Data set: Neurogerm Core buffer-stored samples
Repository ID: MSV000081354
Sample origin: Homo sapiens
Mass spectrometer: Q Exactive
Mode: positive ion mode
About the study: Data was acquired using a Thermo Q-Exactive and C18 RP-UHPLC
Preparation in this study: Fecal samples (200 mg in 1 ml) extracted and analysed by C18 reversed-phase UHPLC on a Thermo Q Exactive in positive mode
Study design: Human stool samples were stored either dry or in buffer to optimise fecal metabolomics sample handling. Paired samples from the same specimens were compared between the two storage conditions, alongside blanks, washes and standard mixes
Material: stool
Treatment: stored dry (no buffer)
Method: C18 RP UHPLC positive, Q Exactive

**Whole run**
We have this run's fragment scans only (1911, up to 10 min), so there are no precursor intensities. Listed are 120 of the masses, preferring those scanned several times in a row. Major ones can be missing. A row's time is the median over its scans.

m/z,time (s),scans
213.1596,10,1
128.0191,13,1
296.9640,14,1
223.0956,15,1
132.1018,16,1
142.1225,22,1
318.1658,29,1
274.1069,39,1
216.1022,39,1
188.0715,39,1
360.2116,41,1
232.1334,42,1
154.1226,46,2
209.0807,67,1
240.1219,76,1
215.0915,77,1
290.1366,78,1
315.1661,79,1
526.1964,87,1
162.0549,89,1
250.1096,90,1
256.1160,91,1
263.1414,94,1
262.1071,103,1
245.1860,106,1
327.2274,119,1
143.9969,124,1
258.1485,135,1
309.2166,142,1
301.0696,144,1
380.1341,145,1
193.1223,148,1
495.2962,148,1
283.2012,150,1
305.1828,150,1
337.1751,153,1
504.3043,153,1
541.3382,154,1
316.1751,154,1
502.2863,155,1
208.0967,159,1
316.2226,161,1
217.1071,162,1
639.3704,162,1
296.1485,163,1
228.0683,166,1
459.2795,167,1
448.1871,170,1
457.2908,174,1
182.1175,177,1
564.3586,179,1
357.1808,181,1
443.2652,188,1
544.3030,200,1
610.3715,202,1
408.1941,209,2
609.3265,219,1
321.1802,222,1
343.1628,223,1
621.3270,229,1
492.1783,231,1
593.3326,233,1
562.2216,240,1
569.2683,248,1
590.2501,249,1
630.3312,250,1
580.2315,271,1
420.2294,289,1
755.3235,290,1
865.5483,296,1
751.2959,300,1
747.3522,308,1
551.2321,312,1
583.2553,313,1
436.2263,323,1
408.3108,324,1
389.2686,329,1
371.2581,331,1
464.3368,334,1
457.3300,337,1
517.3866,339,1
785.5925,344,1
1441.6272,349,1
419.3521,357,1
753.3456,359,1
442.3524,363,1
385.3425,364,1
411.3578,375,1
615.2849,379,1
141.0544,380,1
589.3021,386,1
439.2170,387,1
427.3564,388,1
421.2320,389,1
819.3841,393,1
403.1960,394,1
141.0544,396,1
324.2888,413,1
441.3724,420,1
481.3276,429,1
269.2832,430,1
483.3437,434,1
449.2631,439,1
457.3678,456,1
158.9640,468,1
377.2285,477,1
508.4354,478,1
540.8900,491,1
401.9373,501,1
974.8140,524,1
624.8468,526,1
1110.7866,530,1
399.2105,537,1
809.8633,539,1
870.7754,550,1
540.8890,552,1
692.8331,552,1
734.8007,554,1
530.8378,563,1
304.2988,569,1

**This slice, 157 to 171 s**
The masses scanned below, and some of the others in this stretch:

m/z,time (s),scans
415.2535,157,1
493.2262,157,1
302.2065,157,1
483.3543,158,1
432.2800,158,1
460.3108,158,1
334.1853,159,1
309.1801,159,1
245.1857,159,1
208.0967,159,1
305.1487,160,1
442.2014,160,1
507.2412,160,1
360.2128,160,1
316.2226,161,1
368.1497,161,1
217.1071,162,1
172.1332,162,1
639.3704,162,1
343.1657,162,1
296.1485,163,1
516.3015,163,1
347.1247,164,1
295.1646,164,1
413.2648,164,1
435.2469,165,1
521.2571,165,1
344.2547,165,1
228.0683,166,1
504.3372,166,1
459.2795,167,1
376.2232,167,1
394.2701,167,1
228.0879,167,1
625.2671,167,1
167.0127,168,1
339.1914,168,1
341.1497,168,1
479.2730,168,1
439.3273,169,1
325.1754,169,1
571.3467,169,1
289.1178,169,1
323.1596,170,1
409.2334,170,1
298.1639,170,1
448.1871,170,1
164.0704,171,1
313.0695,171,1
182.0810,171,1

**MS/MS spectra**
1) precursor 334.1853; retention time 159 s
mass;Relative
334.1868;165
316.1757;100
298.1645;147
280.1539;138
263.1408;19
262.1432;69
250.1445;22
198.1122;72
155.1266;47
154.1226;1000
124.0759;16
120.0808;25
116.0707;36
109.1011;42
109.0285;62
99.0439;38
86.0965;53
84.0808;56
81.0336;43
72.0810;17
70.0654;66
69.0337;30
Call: Likely formula C15H27NO7 ([M+H]+, ion C15H28NO7+).
Fragment ions: 334.1868 = precursor | 316.1757 = C15H26NO6+ loss of H2O | 298.1645 = C15H24NO5+ loss of 2 H2O | 280.1539 = C15H22NO4+ loss of 3 H2O | 262.1432 = C15H20NO3+ | 198.1122 = C10H16NO3+ loss of C5H12O4 | 154.1226 = C9H16NO+ loss of C6H12O6 | 109.1011 = C8H13+ | 109.0285 = C6H5O2+ | 86.0965 = C5H12N+ | 84.0808 = C5H10N+ | 81.0336 = C5H5O+ | 70.0654 = C4H8N+

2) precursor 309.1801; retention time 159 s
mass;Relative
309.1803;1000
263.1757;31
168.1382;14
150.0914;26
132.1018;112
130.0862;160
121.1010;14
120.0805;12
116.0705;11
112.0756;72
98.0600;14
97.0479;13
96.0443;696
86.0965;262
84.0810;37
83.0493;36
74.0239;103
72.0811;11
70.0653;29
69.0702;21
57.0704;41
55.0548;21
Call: Ion formula probably C16H25N2O4+. Class: Carboxylic acids and derivatives.
Fragment ions: 309.1803 = precursor | 263.1757 = C15H23N2O2+ loss of CH2O2 | 132.1018 = C6H14NO2+ loss of C10H11NO2 | 130.0862 = C6H12NO2+ loss of C10H13NO2 | 112.0756 = C6H10NO+ loss of C10H15NO3 | 96.0443 = C5H6NO+ | 86.0965 = C5H12N+ | 84.0810 = C5H10N+ | 83.0493 = C5H7O+ | 74.0239 = C2H4NO2+ | 70.0653 = C4H8N+ | 57.0704 = C4H9+

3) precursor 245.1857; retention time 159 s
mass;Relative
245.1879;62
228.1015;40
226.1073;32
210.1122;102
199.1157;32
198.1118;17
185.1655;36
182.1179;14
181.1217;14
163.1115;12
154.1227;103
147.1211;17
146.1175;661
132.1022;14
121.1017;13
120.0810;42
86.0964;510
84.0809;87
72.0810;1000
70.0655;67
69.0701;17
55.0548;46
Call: Likely formula C12H24N2O3 ([M+H]+, ion C12H25N2O3+). Class: Carboxylic acids and derivatives.
Fragment ions: 245.1879 = precursor | 154.1227 = C9H16NO+ loss of C3H9NO2 | 146.1175 = C7H16NO2+ loss of C5H9NO | 120.0810 = C8H10N+ | 86.0964 = C5H12N+ loss of C7H13NO3 | 84.0809 = C5H10N+ loss of C7H15NO3 | 72.0810 = C4H10N+ loss of C8H15NO3 | 70.0655 = C4H8N+ loss of C8H17NO3 | 55.0548 = C4H7+ loss of C8H18N2O3

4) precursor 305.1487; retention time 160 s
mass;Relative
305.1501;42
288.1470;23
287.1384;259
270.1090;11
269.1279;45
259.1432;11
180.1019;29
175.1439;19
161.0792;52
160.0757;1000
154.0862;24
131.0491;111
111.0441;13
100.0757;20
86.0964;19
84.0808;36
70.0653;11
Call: Likely formula C16H20N2O4 ([M+H]+, ion C16H21N2O4+). Class: Indoles and derivatives.
Fragment ions: 305.1501 = precursor | 287.1384 = C16H19N2O3+ loss of H2O | 269.1279 = C16H17N2O2+ loss of 2 H2O | 160.0757 = C10H10NO+ loss of C6H11NO3 | 131.0491 = C9H7O+ loss of C7H14N2O3
Possible structures for C16H20N2O4 [M+H]+ (probability): O=C(O)CCCCC(=O)NCCc1c[nH]c2ccc(O)cc12 (in silico): 0.20 | none of these: 0.80

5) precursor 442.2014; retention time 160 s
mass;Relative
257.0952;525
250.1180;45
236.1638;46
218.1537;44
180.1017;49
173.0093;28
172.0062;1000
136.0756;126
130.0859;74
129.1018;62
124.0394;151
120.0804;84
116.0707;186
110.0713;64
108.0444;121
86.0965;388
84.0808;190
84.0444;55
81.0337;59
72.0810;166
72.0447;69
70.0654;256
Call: Small ions: 136.0756 C8H10NO+, 124.0394 C6H6NO2+, 120.0804 C8H10N+, 116.0707 C5H10NO2+, 110.0713 C5H8N3+, 108.0444 C6H6NO+, 86.0965 C5H12N+, 84.0808 C5H10N+, 84.0444 C4H6NO+, 81.0337 C5H5O+, 72.0810 C4H10N+, 72.0447 C3H6NO+, 70.0654 C4H8N+. Possible markers: 86.0965 (leucine or isoleucine immonium), 84.0808 (lysine or pipecolate immonium), 70.0654 (proline immonium). Formula candidates: C20H32N3O6S+, score 0.16. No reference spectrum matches.

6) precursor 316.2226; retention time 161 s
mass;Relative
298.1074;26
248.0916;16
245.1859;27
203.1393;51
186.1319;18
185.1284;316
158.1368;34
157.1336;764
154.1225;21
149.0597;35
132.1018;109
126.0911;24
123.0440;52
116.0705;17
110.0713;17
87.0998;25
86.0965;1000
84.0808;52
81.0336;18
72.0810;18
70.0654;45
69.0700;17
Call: Likely formula C15H29N3O4 ([M+H]+, ion C15H30N3O4+).
Fragment ions: 203.1393 = C9H19N2O3+ loss of C6H11NO | 185.1284 = C9H17N2O2+ loss of C6H13NO2 | 157.1336 = C8H17N2O+ loss of C7H13NO3 | 132.1018 = C6H14NO2+ loss of C9H16N2O2 | 123.0440 = C7H7O2+ | 86.0965 = C5H12N+ | 84.0808 = C5H10N+ | 70.0654 = C4H8N+
Possible structures for C15H29N3O4 [M+H]+ (probability): Ala-Ile-Ile, CCC(C)C(NC(=O)C(NC(=O)C(C)N)C(C)CC)C(=O)O: 0.08 | Ala-Ile-Leu, CCC(C)C(NC(=O)C(C)N)C(=O)NC(CC(C)C)C(=O)O: 0.06 | Ala-Leu-Ile, CCC(C)C(NC(=O)C(CC(C)C)NC(=O)C(C)N)C(=O)O: 0.05 | Ala-Leu-Leu, CC(C)CC(NC(=O)C(CC(C)C)NC(=O)C(C)N)C(=O)O: 0.03 | none of these: 0.78

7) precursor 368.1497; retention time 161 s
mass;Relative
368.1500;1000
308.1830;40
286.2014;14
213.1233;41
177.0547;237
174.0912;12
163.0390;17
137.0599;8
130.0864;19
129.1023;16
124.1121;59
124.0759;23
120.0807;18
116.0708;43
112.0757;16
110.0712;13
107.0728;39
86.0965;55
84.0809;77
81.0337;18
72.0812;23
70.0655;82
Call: Small ions: 130.0864 C6H12NO2+, 129.1023 C6H13N2O+, 124.1121 C8H14N+, 124.0759 C7H10NO+, 120.0807 C8H10N+, 116.0708 C5H10NO2+, 112.0757 C6H10NO+, 110.0712 C5H8N3+, 86.0965 C5H12N+, 84.0809 C5H10N+, 81.0337 C5H5O+, 72.0812 C4H10N+, 70.0655 C4H8N+. Possible markers: 86.0965 (leucine or isoleucine immonium), 84.0809 (lysine or pipecolate immonium), 70.0655 (proline immonium). No formula scored well. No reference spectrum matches.

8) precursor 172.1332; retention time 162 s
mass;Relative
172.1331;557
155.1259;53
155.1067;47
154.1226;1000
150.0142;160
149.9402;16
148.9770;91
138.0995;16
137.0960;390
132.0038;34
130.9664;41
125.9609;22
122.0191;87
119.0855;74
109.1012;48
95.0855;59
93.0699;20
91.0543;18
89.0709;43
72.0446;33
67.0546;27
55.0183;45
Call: Neutral formula C9H17NO2 ([M+H]+); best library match gabapentin, SMILES NCC1(CC(=O)O)CCCCC1.
Fragment ions: 172.1331 = precursor | 155.1067 = C9H15O2+ loss of NH3 | 154.1226 = C9H16NO+ loss of H2O | 137.0960 = C9H13O+ loss of H2O + NH3 | 119.0855 = C9H11+ loss of 2 H2O + NH3 | 109.1012 = C8H13+ loss of CH5NO2 | 95.0855 = C7H11+ loss of C2H7NO2 | 93.0699 = C7H9+ | 91.0543 = C7H7+ | 67.0546 = C5H7+ loss of C4H11NO2 | 55.0183 = C3H3O+ loss of C6H15NO

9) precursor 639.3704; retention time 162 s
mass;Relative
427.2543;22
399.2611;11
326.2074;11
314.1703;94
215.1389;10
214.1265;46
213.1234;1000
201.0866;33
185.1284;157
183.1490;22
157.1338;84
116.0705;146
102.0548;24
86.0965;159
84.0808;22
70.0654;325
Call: Ion formula probably C30H51N6O9+. Class: Polypeptides.
Fragment ions: 314.1703 = C14H24N3O5+ | 213.1234 = C10H17N2O3+ | 185.1284 = C9H17N2O2+ | 157.1338 = C8H17N2O+ | 116.0705 = C5H10NO2+ | 86.0965 = C5H12N+ | 70.0654 = C4H8N+

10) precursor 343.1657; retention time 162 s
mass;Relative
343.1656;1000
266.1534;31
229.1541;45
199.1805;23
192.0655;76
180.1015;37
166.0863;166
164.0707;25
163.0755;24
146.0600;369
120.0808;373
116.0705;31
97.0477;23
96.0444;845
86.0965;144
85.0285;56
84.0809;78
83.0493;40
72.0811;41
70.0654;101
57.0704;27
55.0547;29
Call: Formula candidates: C19H23N2O4+, score 0.85. If right, neutral C19H22N2O4, [M+H]+. If C19H23N2O4+: fragments: 192.0655 C10H10NO3+, 180.1015 C10H14NO2+, 166.0863 C9H12NO2+, 146.0600 C9H8NO+, 120.0808 C8H10N+, 96.0444 C5H6NO+, 86.0965 C5H12N+, 85.0285 C4H5O2+, 84.0809 C5H10N+, 83.0493 C5H7O+, 72.0811 C4H10N+, 70.0654 C4H8N+. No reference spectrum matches.

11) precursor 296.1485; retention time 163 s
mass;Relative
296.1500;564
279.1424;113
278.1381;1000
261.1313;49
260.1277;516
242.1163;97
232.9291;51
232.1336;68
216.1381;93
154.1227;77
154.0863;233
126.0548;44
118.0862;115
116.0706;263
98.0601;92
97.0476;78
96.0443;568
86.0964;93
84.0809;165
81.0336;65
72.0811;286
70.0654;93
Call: Likely formula C15H21NO5 ([M+H]+, ion C15H22NO5+).
Fragment ions: 296.1500 = precursor | 278.1381 = C15H20NO4+ loss of H2O | 260.1277 = C15H18NO3+ loss of 2 H2O | 232.1336 = C14H18NO2+ loss of CH2O2 + H2O | 216.1381 = C14H18NO+ loss of CH4O4 | 154.1227 = C9H16NO+ loss of C6H6O4 | 154.0863 = C8H12NO2+ loss of C7H10O3 | 126.0548 = C6H8NO2+ loss of C9H14O3 | 118.0862 = C5H12NO2+ loss of C10H10O3 | 116.0706 = C5H10NO2+ loss of C10H12O3 | 98.0601 = C5H8NO+ loss of C10H14O4 | 96.0443 = C5H6NO+ | 86.0964 = C5H12N+ | 84.0809 = C5H10N+ | 81.0336 = C5H5O+ | 72.0811 = C4H10N+ | 70.0654 = C4H8N+

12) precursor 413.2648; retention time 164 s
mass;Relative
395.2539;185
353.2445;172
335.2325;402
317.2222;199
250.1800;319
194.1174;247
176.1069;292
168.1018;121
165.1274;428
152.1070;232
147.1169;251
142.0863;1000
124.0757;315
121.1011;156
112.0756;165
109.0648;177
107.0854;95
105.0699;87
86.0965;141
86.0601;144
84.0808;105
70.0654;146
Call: Ion formula probably C21H37N2O6+.
Fragment ions: 395.2539 = C21H35N2O5+ loss of H2O | 353.2445 = C19H33N2O4+ loss of C2H4O2 | 335.2325 = C19H31N2O3+ loss of C2H6O3 | 317.2222 = C19H29N2O2+ | 250.1800 = C15H24NO2+ loss of C6H13NO4 | 194.1174 = C11H16NO2+ | 176.1069 = C11H14NO+ | 168.1018 = C9H14NO2+ | 165.1274 = C11H17O+ | 152.1070 = C9H14NO+ | 147.1169 = C11H15+ | 142.0863 = C7H12NO2+ | 124.0757 = C7H10NO+ | 121.1011 = C9H13+ | 112.0756 = C6H10NO+ | 109.0648 = C7H9O+ | 107.0854 = C8H11+ | 105.0699 = C8H9+ | 86.0965 = C5H12N+ | 86.0601 = C4H8NO+ | 84.0808 = C5H10N+ | 70.0654 = C4H8N+

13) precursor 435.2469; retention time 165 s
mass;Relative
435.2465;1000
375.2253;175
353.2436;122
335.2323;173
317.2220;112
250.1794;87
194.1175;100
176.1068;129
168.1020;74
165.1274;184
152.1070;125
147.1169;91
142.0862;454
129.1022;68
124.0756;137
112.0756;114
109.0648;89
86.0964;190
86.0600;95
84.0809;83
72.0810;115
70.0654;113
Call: Neutral losses: C2H4O2 to 375.2253. Small ions: 165.1274 C11H17O+, 152.1070 C9H14NO+, 147.1169 C11H15+, 142.0862 C7H12NO2+, 129.1022 C6H13N2O+, 124.0756 C7H10NO+, 112.0756 C6H10NO+, 109.0648 C7H9O+, 86.0964 C5H12N+, 86.0600 C4H8NO+, 84.0809 C5H10N+, 72.0810 C4H10N+, 70.0654 C4H8N+. Possible markers: 86.0964 (leucine or isoleucine immonium), 84.0809 (lysine or pipecolate immonium), 70.0654 (proline immonium). No formula scored well. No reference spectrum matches.

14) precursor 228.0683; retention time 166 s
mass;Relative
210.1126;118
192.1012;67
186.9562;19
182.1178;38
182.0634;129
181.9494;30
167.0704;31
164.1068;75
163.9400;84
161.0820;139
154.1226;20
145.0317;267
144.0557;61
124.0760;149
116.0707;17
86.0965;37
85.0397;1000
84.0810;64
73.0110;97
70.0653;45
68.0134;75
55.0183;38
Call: Ion formula probably C10H14NO3S+. This spectrum alone may not be enough to confirm it.

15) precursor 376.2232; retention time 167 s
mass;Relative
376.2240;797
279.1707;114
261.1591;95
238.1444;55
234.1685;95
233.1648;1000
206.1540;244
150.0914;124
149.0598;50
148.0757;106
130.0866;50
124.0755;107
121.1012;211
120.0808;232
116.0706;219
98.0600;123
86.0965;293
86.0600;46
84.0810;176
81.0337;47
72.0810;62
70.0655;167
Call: Likely formula C20H29N3O4 ([M+H]+, ion C20H30N3O4+).
Fragment ions: 376.2240 = precursor | 279.1707 = C15H23N2O3+ loss of C5H7NO | 261.1591 = C15H21N2O2+ loss of C5H9NO2 | 238.1444 = C13H20NO3+ loss of C7H10N2O | 233.1648 = C14H21N2O+ loss of C6H9NO3 | 206.1540 = C13H20NO+ loss of C7H10N2O3 | 150.0914 = C9H12NO+ | 149.0598 = C9H9O2+ | 148.0757 = C9H10NO+ | 130.0866 = C6H12NO2+ | 124.0755 = C7H10NO+ | 121.1012 = C9H13+ | 120.0808 = C8H10N+ | 116.0706 = C5H10NO2+ | 98.0600 = C5H8NO+ | 86.0965 = C5H12N+ | 86.0600 = C4H8NO+ | 84.0810 = C5H10N+ | 81.0337 = C5H5O+ | 72.0810 = C4H10N+ | 70.0655 = C4H8N+
Possible structures for C20H29N3O4 [M+H]+ (probability): Phe-Ile-Pro, CCC(C)C(NC(=O)C(N)Cc1ccccc1)C(=O)N1CCCC1C(=O)O: 0.05 | Leu-Phe-Pro, CC(C)CC(N)C(=O)NC(Cc1ccccc1)C(=O)N1CCCC1C(=O)O: 0.04 | Phe-Leu-Pro, CC(C)CC(NC(=O)C(N)Cc1ccccc1)C(=O)N1CCCC1C(=O)O: 0.04 | Ile-Phe-Pro, CCC(C)C(N)C(=O)NC(Cc1ccccc1)C(=O)N1CCCC1C(=O)O: 0.04 | none of these: 0.83

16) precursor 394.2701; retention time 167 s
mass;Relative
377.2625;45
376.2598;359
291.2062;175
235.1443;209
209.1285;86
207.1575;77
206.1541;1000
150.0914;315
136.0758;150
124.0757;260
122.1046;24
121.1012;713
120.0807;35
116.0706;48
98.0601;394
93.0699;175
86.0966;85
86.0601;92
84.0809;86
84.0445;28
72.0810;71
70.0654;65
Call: Ion formula probably C21H36N3O4+.
Fragment ions: 376.2598 = C21H34N3O3+ loss of H2O | 291.2062 = C17H27N2O2+ loss of C4H9NO2 | 235.1443 = C13H19N2O2+ loss of C8H17NO2 | 209.1285 = C11H17N2O2+ loss of C10H19NO2 | 206.1541 = C13H20NO+ loss of C8H16N2O3 | 150.0914 = C9H12NO+ | 136.0758 = C8H10NO+ | 124.0757 = C7H10NO+ | 121.1012 = C9H13+ | 116.0706 = C5H10NO2+ | 98.0601 = C5H8NO+ | 93.0699 = C7H9+ | 86.0966 = C5H12N+ | 86.0601 = C4H8NO+ | 84.0809 = C5H10N+ | 72.0810 = C4H10N+ | 70.0654 = C4H8N+

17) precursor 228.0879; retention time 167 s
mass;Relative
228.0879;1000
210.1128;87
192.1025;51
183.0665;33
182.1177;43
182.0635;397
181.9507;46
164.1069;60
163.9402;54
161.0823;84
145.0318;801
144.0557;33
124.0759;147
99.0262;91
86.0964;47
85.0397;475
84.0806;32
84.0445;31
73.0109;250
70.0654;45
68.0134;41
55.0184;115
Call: Small ions: 164.1069 C10H14NO+, 124.0759 C7H10NO+, 86.0964 C5H12N+, 85.0397 C3H5N2O+, 70.0654 C4H8N+, 68.0134 C3H2NO+, 55.0184 C3H3O+. No formula scored well. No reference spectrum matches.

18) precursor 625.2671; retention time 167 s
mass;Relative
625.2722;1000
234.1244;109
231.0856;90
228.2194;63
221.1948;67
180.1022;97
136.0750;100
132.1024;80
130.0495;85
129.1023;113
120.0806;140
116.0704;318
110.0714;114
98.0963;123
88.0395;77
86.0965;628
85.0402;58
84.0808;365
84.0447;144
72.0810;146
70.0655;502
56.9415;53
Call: Small ions: 132.1024 C6H14NO2+, 130.0495 C5H8NO3+, 129.1023 C6H13N2O+, 120.0806 C8H10N+, 116.0704 C5H10NO2+, 98.0963 C6H12N+, 88.0395 C3H6NO2+, 86.0965 C5H12N+, 85.0402 C3H5N2O+, 84.0808 C5H10N+, 84.0447 C4H6NO+, 72.0810 C4H10N+, 70.0655 C4H8N+. Possible markers: 120.0806 (phenylalanine immonium), 86.0965 (leucine or isoleucine immonium), 84.0808 (lysine or pipecolate immonium). Formula candidates: C23H41N6O14+, score 0.08. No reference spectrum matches.

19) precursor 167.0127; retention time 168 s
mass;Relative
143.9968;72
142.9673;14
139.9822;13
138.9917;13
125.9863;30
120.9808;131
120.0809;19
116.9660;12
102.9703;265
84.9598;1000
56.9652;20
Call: Likely inorganic or metal-containing ion.

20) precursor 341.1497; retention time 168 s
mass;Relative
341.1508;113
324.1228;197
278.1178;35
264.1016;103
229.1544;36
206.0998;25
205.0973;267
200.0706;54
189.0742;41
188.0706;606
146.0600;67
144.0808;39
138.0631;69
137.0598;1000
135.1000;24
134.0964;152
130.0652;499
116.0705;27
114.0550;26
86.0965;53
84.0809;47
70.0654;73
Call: C19H20N2O4, [M+H]+: c1cc(O)c(OC)cc1CNC(Cc1c[nH]c2ccccc12)C(=O)O or an isomer (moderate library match).
Fragment ions: 341.1508 = precursor | 324.1228 = C19H18NO4+ loss of NH3 | 278.1178 = C18H16NO2+ loss of CH5NO2 | 264.1016 = C17H14NO2+ loss of C2H7NO2 | 205.0973 = C11H13N2O2+ loss of C8H8O2 | 188.0706 = C11H10NO2+ loss of C8H11NO2 | 146.0600 = C9H8NO+ loss of C10H13NO3 | 144.0808 = C10H10N+ loss of C9H11NO4 | 137.0598 = C8H9O2+ | 130.0652 = C9H8N+

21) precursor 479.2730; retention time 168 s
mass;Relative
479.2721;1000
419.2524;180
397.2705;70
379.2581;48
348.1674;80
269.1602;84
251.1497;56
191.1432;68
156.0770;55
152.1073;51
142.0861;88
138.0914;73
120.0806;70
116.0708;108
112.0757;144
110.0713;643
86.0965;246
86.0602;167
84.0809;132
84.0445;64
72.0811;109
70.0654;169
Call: Neutral losses: C2H4O2 to 419.2524. Small ions: 152.1073 C9H14NO+, 138.0914 C8H12NO+, 120.0806 C8H10N+, 116.0708 C5H10NO2+, 112.0757 C6H10NO+, 110.0713 C5H8N3+, 86.0965 C5H12N+, 86.0602 C4H8NO+, 84.0809 C5H10N+, 84.0445 C4H6NO+, 72.0811 C4H10N+, 70.0654 C4H8N+. Possible markers: 110.0713 (histidine immonium), 86.0965 (leucine or isoleucine immonium), 84.0809 (lysine or pipecolate immonium). No formula scored well. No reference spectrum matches.

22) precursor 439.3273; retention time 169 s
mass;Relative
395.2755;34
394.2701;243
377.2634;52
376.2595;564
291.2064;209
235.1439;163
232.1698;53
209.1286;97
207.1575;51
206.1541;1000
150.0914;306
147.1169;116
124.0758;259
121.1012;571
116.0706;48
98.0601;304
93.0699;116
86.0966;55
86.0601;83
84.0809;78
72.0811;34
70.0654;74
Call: Neutral losses: C2H7N to 394.2701. Small ions: 150.0914 C9H12NO+, 147.1169 C11H15+, 124.0758 C7H10NO+, 121.1012 C9H13+, 98.0601 C5H8NO+, 93.0699 C7H9+, 86.0966 C5H12N+, 86.0601 C4H8NO+, 84.0809 C5H10N+, 70.0654 C4H8N+. Formula candidates: C23H43N4O4+, score 0.34. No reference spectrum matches.

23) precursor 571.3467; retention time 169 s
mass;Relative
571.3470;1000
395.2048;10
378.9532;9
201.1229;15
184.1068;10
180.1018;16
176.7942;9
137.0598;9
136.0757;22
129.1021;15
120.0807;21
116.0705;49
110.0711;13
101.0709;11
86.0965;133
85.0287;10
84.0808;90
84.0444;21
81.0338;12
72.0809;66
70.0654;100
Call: Ion formula probably C26H47N6O8+. This spectrum alone may not be enough to confirm it.
Fragment ions: 571.3470 = precursor | 201.1229 = C9H17N2O3+ | 180.1018 = C10H14NO2+ | 137.0598 = C8H9O2+ | 136.0757 = C8H10NO+ | 129.1021 = C6H13N2O+ | 120.0807 = C8H10N+ | 116.0705 = C5H10NO2+ | 110.0711 = C5H8N3+ | 101.0709 = C4H9N2O+ | 86.0965 = C5H12N+ | 85.0287 = C4H5O2+ | 84.0808 = C5H10N+ | 84.0444 = C4H6NO+ | 81.0338 = C5H5O+ | 72.0809 = C4H10N+ | 70.0654 = C4H8N+
Possible structures for C26H46N6O8 [M+H]+ (probability): CC(C)C(N)C(=O)NC(C(=O)NC(CCC(=O)O)C(=O)N1CCCC1C(=O)NC(CCCCN)C(=O)O)C(C)C (in silico): 0.11 | none of these: 0.89

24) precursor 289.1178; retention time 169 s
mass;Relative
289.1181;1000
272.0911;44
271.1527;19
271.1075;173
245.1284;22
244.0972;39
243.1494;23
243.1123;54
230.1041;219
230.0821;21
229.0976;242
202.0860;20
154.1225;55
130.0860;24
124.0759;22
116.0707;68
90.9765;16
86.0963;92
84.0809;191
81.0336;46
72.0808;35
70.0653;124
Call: Best formula C15H16N2O4 as [M+H]+; not identified further.
Fragment ions: 289.1181 = precursor | 272.0911 = C15H14NO4+ loss of NH3 | 271.1075 = C15H15N2O3+ loss of H2O | 245.1284 = C14H17N2O2+ loss of CO2 | 244.0972 = C14H14NO3+ loss of CH3NO | 243.1123 = C14H15N2O2+ loss of CH2O2 | 230.1041 = C13H14N2O2+• | 230.0821 = C13H12NO3+ loss of C2H5NO | 229.0976 = C13H13N2O2+ loss of C2H4O2 | 202.0860 = C12H12NO2+ loss of C3H5NO2 | 130.0860 = C6H12NO2+ loss of C9H5NO2 | 124.0759 = C7H10NO+ loss of C8H7NO3 | 116.0707 = C5H10NO2+ loss of C10H7NO2 | 86.0963 = C5H12N+ | 84.0809 = C5H10N+ | 81.0336 = C5H5O+ | 72.0808 = C4H10N+ | 70.0653 = C4H8N+

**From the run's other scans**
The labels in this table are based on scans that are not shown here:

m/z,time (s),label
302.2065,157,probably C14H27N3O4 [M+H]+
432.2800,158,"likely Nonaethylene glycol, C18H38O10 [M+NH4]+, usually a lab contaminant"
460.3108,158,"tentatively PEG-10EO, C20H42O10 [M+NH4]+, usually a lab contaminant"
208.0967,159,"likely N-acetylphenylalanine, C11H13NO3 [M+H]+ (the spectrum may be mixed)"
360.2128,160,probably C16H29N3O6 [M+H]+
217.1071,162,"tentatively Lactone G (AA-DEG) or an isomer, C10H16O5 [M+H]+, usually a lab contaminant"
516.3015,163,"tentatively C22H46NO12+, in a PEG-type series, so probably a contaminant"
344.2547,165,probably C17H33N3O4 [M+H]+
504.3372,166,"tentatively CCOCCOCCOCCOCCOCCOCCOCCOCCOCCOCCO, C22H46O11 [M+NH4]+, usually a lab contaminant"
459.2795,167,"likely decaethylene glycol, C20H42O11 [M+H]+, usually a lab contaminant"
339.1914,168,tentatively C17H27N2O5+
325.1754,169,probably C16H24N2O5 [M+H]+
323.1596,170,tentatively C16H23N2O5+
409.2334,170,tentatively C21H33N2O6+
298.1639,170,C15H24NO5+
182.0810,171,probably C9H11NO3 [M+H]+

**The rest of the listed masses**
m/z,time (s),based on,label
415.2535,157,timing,"probably [M+H]+ of the molecule that gives 432.2800 (likely Nonaethylene glycol), usually a lab contaminant"
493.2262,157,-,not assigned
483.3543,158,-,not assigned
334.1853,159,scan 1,probably C15H27NO7 [M+H]+
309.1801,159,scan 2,tentatively C16H25N2O4+
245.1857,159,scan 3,probably C12H24N2O3 [M+H]+
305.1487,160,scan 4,probably C16H20N2O4 [M+H]+
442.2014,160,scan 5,not assigned
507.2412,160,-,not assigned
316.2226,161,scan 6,probably C15H29N3O4 [M+H]+
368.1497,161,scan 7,not assigned
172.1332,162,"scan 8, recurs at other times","putatively gabapentin, C9H17NO2 [M+H]+ (perhaps background, or a peak's tail)"
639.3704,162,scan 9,tentatively C30H51N6O9+
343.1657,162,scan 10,not assigned
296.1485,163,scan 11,probably C15H21NO5 [M+H]+
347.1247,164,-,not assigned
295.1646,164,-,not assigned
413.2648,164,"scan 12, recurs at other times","tentatively C21H37N2O6+ (perhaps background, or a peak's tail)"
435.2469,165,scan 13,not assigned
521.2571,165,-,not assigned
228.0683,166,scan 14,tentatively C10H14NO3S+
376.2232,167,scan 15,probably C20H29N3O4 [M+H]+
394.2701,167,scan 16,tentatively C21H36N3O4+
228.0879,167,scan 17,not assigned
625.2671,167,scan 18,not assigned
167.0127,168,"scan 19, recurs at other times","probably an inorganic or metal-containing ion (perhaps background, or a peak's tail)"
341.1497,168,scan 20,"tentatively COc1cc(CNC(Cc2c[nH]c3ccccc23)C(=O)O)ccc1O or an isomer, C19H20N2O4 [M+H]+"
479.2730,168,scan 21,not assigned
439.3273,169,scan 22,not assigned
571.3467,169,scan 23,tentatively C26H47N6O8+
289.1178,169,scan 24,probably C15H16N2O4 [M+H]+
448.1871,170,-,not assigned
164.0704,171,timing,probably [M+H-H2O]+ of the molecule that gives 182.0810 (C9H11NO3)
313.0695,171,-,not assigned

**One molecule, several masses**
- At 158 s, 2 masses probably come from one molecule, likely Nonaethylene glycol (C18H38O10), usually a lab contaminant: 432.2800 [M+NH4]+ and 415.2535 [M+H]+.
- At 171 s, 2 masses probably come from one molecule, C9H11NO3: 182.0810 [M+H]+ and 164.0704 [M+H-H2O]+.